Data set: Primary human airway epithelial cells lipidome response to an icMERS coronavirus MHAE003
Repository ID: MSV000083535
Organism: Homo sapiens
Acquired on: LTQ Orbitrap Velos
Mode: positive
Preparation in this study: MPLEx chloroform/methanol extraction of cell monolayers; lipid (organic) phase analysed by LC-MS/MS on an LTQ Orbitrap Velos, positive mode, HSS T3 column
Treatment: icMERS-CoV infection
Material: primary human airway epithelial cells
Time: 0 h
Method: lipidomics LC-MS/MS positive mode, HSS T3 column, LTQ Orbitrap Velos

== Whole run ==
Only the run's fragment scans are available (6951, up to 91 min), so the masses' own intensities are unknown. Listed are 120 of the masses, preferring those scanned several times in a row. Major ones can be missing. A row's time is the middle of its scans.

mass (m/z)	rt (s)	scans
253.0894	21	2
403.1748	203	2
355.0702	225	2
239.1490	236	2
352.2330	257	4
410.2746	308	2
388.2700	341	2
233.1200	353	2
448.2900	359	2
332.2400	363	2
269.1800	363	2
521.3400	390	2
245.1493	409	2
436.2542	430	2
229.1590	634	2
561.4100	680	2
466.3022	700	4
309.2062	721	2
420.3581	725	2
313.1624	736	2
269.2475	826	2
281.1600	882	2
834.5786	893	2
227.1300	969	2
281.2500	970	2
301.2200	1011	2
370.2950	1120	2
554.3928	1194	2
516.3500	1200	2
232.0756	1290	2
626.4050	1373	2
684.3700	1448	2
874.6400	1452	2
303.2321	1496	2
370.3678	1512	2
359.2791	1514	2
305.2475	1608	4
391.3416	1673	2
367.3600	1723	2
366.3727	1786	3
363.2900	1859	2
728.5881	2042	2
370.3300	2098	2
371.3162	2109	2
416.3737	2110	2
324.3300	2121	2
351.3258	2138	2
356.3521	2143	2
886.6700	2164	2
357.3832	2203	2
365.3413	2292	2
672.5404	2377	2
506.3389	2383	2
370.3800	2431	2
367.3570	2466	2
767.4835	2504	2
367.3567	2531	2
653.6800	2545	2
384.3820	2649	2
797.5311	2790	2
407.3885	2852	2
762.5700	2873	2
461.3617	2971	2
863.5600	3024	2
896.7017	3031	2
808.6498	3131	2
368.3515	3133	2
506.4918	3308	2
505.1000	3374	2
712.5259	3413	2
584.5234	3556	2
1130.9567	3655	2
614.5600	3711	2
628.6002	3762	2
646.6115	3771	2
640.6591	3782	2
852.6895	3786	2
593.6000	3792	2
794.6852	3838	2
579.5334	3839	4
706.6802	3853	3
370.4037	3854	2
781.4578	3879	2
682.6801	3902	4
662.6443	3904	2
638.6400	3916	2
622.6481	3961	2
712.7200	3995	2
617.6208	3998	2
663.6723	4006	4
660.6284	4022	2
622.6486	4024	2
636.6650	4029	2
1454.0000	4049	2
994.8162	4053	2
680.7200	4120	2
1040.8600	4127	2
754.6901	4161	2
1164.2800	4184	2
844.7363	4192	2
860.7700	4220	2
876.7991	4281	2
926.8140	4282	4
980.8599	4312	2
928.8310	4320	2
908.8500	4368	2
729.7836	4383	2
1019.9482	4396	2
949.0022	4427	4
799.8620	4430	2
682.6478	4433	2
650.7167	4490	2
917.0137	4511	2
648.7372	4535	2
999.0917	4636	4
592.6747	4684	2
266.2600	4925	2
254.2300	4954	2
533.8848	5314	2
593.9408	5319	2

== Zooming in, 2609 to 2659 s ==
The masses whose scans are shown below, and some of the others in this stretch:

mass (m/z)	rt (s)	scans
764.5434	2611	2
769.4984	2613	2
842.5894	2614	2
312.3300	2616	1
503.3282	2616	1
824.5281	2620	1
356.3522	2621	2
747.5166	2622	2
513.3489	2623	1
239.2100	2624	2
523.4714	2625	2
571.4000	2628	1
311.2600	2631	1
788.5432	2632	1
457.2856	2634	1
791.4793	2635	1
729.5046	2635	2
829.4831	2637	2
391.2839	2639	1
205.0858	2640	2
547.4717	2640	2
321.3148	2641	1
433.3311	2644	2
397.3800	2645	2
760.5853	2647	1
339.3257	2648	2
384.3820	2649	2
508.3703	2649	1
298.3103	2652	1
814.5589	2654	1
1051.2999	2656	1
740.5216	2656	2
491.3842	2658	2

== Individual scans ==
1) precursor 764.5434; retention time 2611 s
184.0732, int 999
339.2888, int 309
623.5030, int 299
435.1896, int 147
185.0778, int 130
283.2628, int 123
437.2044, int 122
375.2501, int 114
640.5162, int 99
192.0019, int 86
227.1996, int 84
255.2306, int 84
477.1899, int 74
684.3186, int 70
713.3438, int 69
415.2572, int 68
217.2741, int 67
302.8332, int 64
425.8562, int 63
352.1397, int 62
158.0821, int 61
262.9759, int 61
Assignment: A weak lead: PS 34:0, C40H78NO10P, [M+H]+. Estimated probability 0.58.
Peaks: 640.5162 C37H70NO7+; 623.5030 C34H72O7P+; 352.1397 C17H22NO7+; 339.2888 C21H39O3+; 283.2628 C18H35O2+; 255.2306 C16H31O2+; 227.1996 C14H27O2+; 184.0732 C5H15NO4P+; 158.0821 C7H12NO3+

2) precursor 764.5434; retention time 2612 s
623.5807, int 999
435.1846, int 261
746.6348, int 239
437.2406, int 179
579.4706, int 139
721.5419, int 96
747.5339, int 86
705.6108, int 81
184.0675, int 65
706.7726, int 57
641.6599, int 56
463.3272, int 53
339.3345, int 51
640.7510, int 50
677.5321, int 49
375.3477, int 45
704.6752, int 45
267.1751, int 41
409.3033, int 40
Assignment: A weak lead: PS 34:0, C40H78NO10P, [M+H]+. Estimated probability 0.65.
Peaks: 721.5419 C39H78O9P+ (loss of HNCO); 375.3477 C22H47O4+; 267.1751 C19H23O+

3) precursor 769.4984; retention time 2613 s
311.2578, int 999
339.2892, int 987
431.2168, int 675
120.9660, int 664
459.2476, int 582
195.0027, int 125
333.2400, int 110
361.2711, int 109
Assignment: Tentative composition C40H75NaO10P+. Estimated probability 0.69. Class: Glycerophospholipids.
Peaks: 339.2892 C21H39O3+; 333.2400 C19H34NaO3+; 311.2578 C19H35O3+; 195.0027 C3H9NaO6P+

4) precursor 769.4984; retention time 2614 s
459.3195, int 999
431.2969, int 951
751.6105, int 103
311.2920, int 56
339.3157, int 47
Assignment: Tentative composition C40H75NaO10P+. This ion alone may not settle the call. Estimated probability 0.82.
Peaks: 459.3195 C23H49NaO5P+; 431.2969 C21H44NaO7+

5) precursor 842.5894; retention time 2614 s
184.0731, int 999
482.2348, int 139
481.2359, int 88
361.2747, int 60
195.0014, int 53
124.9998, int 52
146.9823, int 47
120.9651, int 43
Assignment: Likely the lipid PS 40:3 (C46H84NO10P, [M+H]+). Estimated probability 0.77.
Peaks: 361.2747 C23H37O3+; 184.0731 C5H15NO4P+; 124.9998 C2H6O4P+

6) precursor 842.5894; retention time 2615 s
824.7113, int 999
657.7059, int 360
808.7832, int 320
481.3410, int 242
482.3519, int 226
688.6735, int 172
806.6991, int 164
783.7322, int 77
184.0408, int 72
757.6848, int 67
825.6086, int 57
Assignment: Tentative composition C46H85NO10P+. A better scan would help confirm this. Some main peaks are unassigned, so the spectrum may be mixed.

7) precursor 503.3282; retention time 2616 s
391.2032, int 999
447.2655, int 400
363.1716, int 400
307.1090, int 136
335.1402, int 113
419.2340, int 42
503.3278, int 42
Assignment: Tentatively bis(2,4-ditert-butylphenyl) ethyl phosphate, CCOP(=O)(Oc1ccc(C(C)(C)C)cc1C(C)(C)C)Oc1ccc(C(C)(C)C)cc1C(C)(C)C (C30H47O4P, [M+H]+). Estimated probability 0.65.
Peaks: 503.3278 C30H48O4P+ (precursor); 447.2655 C26H40O4P+ (loss of C4H8); 419.2340 C24H36O4P+ (loss of C6H12); 391.2032 C22H32O4P+; 363.1716 C20H28O4P+; 335.1402 C18H24O4P+; 307.1090 C16H20O4P+
Chance of each structure for C30H47O4P [M+H]+: bis(2,4-ditert-butylphenyl) ethyl phosphate, CCOP(=O)(Oc1ccc(C(C)(C)C)cc1C(C)(C)C)Oc1ccc(C(C)(C)C)cc1C(C)(C)C, p=0.65; something else, p=0.35

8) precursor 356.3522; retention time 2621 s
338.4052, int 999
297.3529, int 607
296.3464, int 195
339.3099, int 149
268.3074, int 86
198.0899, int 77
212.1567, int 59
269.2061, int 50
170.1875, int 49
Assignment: Tentative composition C22H46NO2+. Some main peaks are unassigned, so the spectrum may be mixed.

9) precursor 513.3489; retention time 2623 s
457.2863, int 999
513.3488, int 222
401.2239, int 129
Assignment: Tentative composition C32H50O3P+. Estimated probability 0.72.
Peaks: 513.3488 C32H50O3P+ (precursor); 457.2863 C28H42O3P+ (loss of C4H8); 401.2239 C24H34O3P+
Chance of each structure for C32H49O3P [M+H]+: CC(C)COp1oc2c(C(C)(C)C)cc(C(C)(C)C)cc2c2cc(C(C)(C)C)cc(C(C)(C)C)c2o1, p=0.12; CCCCOp1oc2c(C(C)(C)C)cc(C(C)(C)C)cc2c2cc(C(C)(C)C)cc(C(C)(C)C)c2o1 (in silico), p=0.08; CC(C)COp1oc2c(CC(C)C)cc(CC(C)C)cc2c2cc(CC(C)C)cc(CC(C)C)c2o1, p=0.04; something else, p=0.76

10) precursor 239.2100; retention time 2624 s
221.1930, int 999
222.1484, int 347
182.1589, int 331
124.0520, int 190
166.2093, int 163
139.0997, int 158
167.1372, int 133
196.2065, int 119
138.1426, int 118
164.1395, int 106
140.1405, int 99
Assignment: The ion is C14H27N2O+. A better scan would help confirm this. Some main peaks are unassigned, so the spectrum may be mixed.

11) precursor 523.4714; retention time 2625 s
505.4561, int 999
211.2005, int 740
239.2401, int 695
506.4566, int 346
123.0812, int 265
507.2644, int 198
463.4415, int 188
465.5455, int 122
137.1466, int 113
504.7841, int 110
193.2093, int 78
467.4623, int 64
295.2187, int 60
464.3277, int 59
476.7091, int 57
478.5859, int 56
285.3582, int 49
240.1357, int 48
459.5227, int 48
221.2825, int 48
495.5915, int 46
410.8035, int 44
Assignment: Tentative composition C33H63O4+.

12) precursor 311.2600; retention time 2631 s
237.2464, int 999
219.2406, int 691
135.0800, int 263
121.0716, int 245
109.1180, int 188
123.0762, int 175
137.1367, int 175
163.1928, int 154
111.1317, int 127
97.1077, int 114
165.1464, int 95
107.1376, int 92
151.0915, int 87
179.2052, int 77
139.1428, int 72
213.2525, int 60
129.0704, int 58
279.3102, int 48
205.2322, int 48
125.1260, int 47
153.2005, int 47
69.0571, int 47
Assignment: Tentative composition C19H35O3+. A better scan would help confirm this. Some main peaks are unassigned, so the spectrum may be mixed.

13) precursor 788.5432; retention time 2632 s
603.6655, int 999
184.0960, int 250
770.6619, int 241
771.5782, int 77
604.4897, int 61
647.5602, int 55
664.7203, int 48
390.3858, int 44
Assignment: Tentative composition C42H79NO10P+. Some main peaks are unassigned, so the spectrum may be mixed.

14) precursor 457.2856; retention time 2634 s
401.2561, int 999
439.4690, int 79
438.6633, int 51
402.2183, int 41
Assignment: Tentative composition C28H42O3P+. A better scan would help confirm this. Some main peaks are unassigned, so the spectrum may be mixed.

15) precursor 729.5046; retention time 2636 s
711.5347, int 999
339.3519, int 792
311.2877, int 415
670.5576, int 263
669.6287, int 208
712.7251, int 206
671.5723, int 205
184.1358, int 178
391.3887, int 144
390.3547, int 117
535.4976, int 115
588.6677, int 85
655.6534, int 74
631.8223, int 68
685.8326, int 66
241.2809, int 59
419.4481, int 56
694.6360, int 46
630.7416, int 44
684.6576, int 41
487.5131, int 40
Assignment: The ion is C40H74O9P+. A better scan would help confirm this. Some main peaks are unassigned, so the spectrum may be mixed.

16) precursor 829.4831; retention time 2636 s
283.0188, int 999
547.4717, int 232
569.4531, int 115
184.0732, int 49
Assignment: Lipid PI 32:2 (C41H75O13P, [M+Na]+); chains and positions are not fixed. Estimated probability 0.96.
Peaks: 283.0188 C6H13NaO9P+

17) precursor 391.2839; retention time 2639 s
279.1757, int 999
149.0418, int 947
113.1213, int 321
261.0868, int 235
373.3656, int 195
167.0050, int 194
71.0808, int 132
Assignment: Likely siloxane background ion. Estimated probability 0.95.

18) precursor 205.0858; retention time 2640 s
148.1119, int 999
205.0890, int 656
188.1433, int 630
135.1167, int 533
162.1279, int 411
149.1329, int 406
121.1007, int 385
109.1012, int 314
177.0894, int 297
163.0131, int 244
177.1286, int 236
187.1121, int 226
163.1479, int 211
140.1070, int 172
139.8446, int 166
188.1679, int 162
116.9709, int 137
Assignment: Tentative composition C12H13O3+. A better scan would help confirm this.

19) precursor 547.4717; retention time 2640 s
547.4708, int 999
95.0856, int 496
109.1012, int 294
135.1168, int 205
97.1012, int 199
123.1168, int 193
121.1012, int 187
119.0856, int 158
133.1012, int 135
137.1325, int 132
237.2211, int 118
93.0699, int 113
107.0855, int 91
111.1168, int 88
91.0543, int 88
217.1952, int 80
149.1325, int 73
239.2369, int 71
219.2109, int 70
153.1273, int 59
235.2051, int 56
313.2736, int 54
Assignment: Likely formula C35H64O5 ([M+H-H2O]+, ion C35H63O4+). Estimated probability 0.89. Class: Glycerolipids.
Peaks: 547.4708 C35H63O4+ (precursor); 313.2736 C19H37O3+; 239.2369 C16H31O+; 237.2211 C16H29O+; 235.2051 C16H27O+; 219.2109 C16H27+; 217.1952 C16H25+; 153.1273 C10H17O+; 149.1325 C11H17+; 137.1325 C10H17+; 135.1168 C10H15+; 133.1012 C10H13+; 123.1168 C9H15+; 121.1012 C9H13+; 119.0856 C9H11+; 111.1168 C8H15+; 109.1012 C8H13+; 107.0855 C8H11+; 97.1012 C7H13+; 95.0856 C7H11+; 93.0699 C7H9+; 91.0543 C7H7+

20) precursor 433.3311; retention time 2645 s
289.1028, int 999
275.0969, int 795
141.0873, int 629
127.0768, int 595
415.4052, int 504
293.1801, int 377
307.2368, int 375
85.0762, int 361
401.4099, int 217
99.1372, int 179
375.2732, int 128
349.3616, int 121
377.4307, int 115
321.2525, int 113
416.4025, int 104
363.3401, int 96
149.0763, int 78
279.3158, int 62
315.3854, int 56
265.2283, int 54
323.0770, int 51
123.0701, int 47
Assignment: Tentative composition C27H45O4+. Some main peaks are unassigned, so the spectrum may be mixed.

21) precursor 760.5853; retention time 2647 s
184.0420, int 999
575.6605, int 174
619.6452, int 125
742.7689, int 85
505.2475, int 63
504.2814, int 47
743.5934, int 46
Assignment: Tentative composition C42H83NO8P+. A better scan would help confirm this.

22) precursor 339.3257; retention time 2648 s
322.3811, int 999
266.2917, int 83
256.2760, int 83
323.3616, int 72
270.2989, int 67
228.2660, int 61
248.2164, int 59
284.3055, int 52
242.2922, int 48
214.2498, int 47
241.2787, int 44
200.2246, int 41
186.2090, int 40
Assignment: Tentative composition C22H43O2+. Some main peaks are unassigned, so the spectrum may be mixed.

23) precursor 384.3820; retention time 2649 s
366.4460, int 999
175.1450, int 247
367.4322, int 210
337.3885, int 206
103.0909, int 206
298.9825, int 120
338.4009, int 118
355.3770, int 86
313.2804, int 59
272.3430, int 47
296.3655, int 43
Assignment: Tentative composition C24H50NO2+. A better scan would help confirm this. Some main peaks are unassigned, so the spectrum may be mixed.

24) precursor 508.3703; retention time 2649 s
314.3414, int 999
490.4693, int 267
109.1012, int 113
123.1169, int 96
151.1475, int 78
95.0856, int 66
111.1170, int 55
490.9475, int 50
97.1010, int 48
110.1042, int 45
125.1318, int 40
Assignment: Fragments with one fitting formula: 151.1475 C11H19+, 123.1169 C9H15+, 111.1170 C8H15+, 109.1012 C8H13+, 95.0856 C7H11+.

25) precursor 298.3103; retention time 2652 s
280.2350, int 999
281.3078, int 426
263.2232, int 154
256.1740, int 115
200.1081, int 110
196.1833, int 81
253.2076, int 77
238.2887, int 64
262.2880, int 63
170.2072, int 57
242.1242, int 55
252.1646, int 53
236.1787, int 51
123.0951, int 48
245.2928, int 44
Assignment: Tentative composition C19H40NO+.

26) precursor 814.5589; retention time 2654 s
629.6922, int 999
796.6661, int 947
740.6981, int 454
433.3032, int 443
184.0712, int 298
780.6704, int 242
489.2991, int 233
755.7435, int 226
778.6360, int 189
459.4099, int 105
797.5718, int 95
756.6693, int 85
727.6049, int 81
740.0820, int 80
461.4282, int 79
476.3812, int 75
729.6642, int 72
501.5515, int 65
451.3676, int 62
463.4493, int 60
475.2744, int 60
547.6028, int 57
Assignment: Tentative composition C44H81NO10P+. Some main peaks are unassigned, so the spectrum may be mixed.

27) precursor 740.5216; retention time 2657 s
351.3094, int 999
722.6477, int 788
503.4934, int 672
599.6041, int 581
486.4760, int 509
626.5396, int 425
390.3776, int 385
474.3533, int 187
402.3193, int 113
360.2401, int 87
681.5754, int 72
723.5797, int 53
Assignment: Tentative composition C41H75NO8P+. Some main peaks are unassigned, so the spectrum may be mixed.

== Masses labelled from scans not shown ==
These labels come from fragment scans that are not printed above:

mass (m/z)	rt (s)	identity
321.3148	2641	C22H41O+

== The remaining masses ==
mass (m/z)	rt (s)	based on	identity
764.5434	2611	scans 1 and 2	tentatively PS 34:0, C40H78NO10P [M+H]+
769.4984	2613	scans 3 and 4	tentatively C40H75NaO10P+
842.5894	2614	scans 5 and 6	likely PS 40:3, C46H84NO10P [M+H]+
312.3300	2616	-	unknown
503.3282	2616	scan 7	tentatively bis(2,4-ditert-butylphenyl) ethyl phosphate, C30H47O4P [M+H]+, usually a lab contaminant
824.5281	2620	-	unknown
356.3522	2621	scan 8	tentatively C22H46NO2+ (the spectrum may be mixed)
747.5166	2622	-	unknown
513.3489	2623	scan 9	tentatively C32H50O3P+
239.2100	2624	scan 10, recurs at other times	probably C14H27N2O+ (the spectrum may be mixed) (perhaps background, or a peak's tail)
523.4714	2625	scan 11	tentatively C33H63O4+
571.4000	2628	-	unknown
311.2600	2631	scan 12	tentatively C19H35O3+ (the spectrum may be mixed)
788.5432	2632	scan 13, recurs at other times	tentatively C42H79NO10P+ (the spectrum may be mixed) (perhaps background, or a peak's tail)
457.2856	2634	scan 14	tentatively C28H42O3P+ (the spectrum may be mixed)
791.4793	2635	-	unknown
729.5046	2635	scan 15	probably C40H74O9P+ (the spectrum may be mixed)
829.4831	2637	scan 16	PI 32:2, C41H75O13P [M+Na]+
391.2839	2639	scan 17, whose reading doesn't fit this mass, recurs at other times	unknown (perhaps background, or a peak's tail)
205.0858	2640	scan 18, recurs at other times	tentatively C12H13O3+ (perhaps background, or a peak's tail)
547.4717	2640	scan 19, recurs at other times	probably C35H64O5 [M+H-H2O]+ (perhaps background, or a peak's tail)
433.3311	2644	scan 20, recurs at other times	tentatively C27H45O4+ (the spectrum may be mixed) (perhaps background, or a peak's tail)
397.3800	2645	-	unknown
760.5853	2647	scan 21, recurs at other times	tentatively C42H83NO8P+ (perhaps background, or a peak's tail)
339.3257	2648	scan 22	tentatively C22H43O2+ (the spectrum may be mixed)
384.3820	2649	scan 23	tentatively C24H50NO2+ (the spectrum may be mixed)
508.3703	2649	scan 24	unknown
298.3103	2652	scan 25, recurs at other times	tentatively C19H40NO+ (perhaps background, or a peak's tail)
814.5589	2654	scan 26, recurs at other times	tentatively C44H81NO10P+ (the spectrum may be mixed) (perhaps background, or a peak's tail)
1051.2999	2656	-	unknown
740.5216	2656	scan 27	tentatively C41H75NO8P+ (the spectrum may be mixed)
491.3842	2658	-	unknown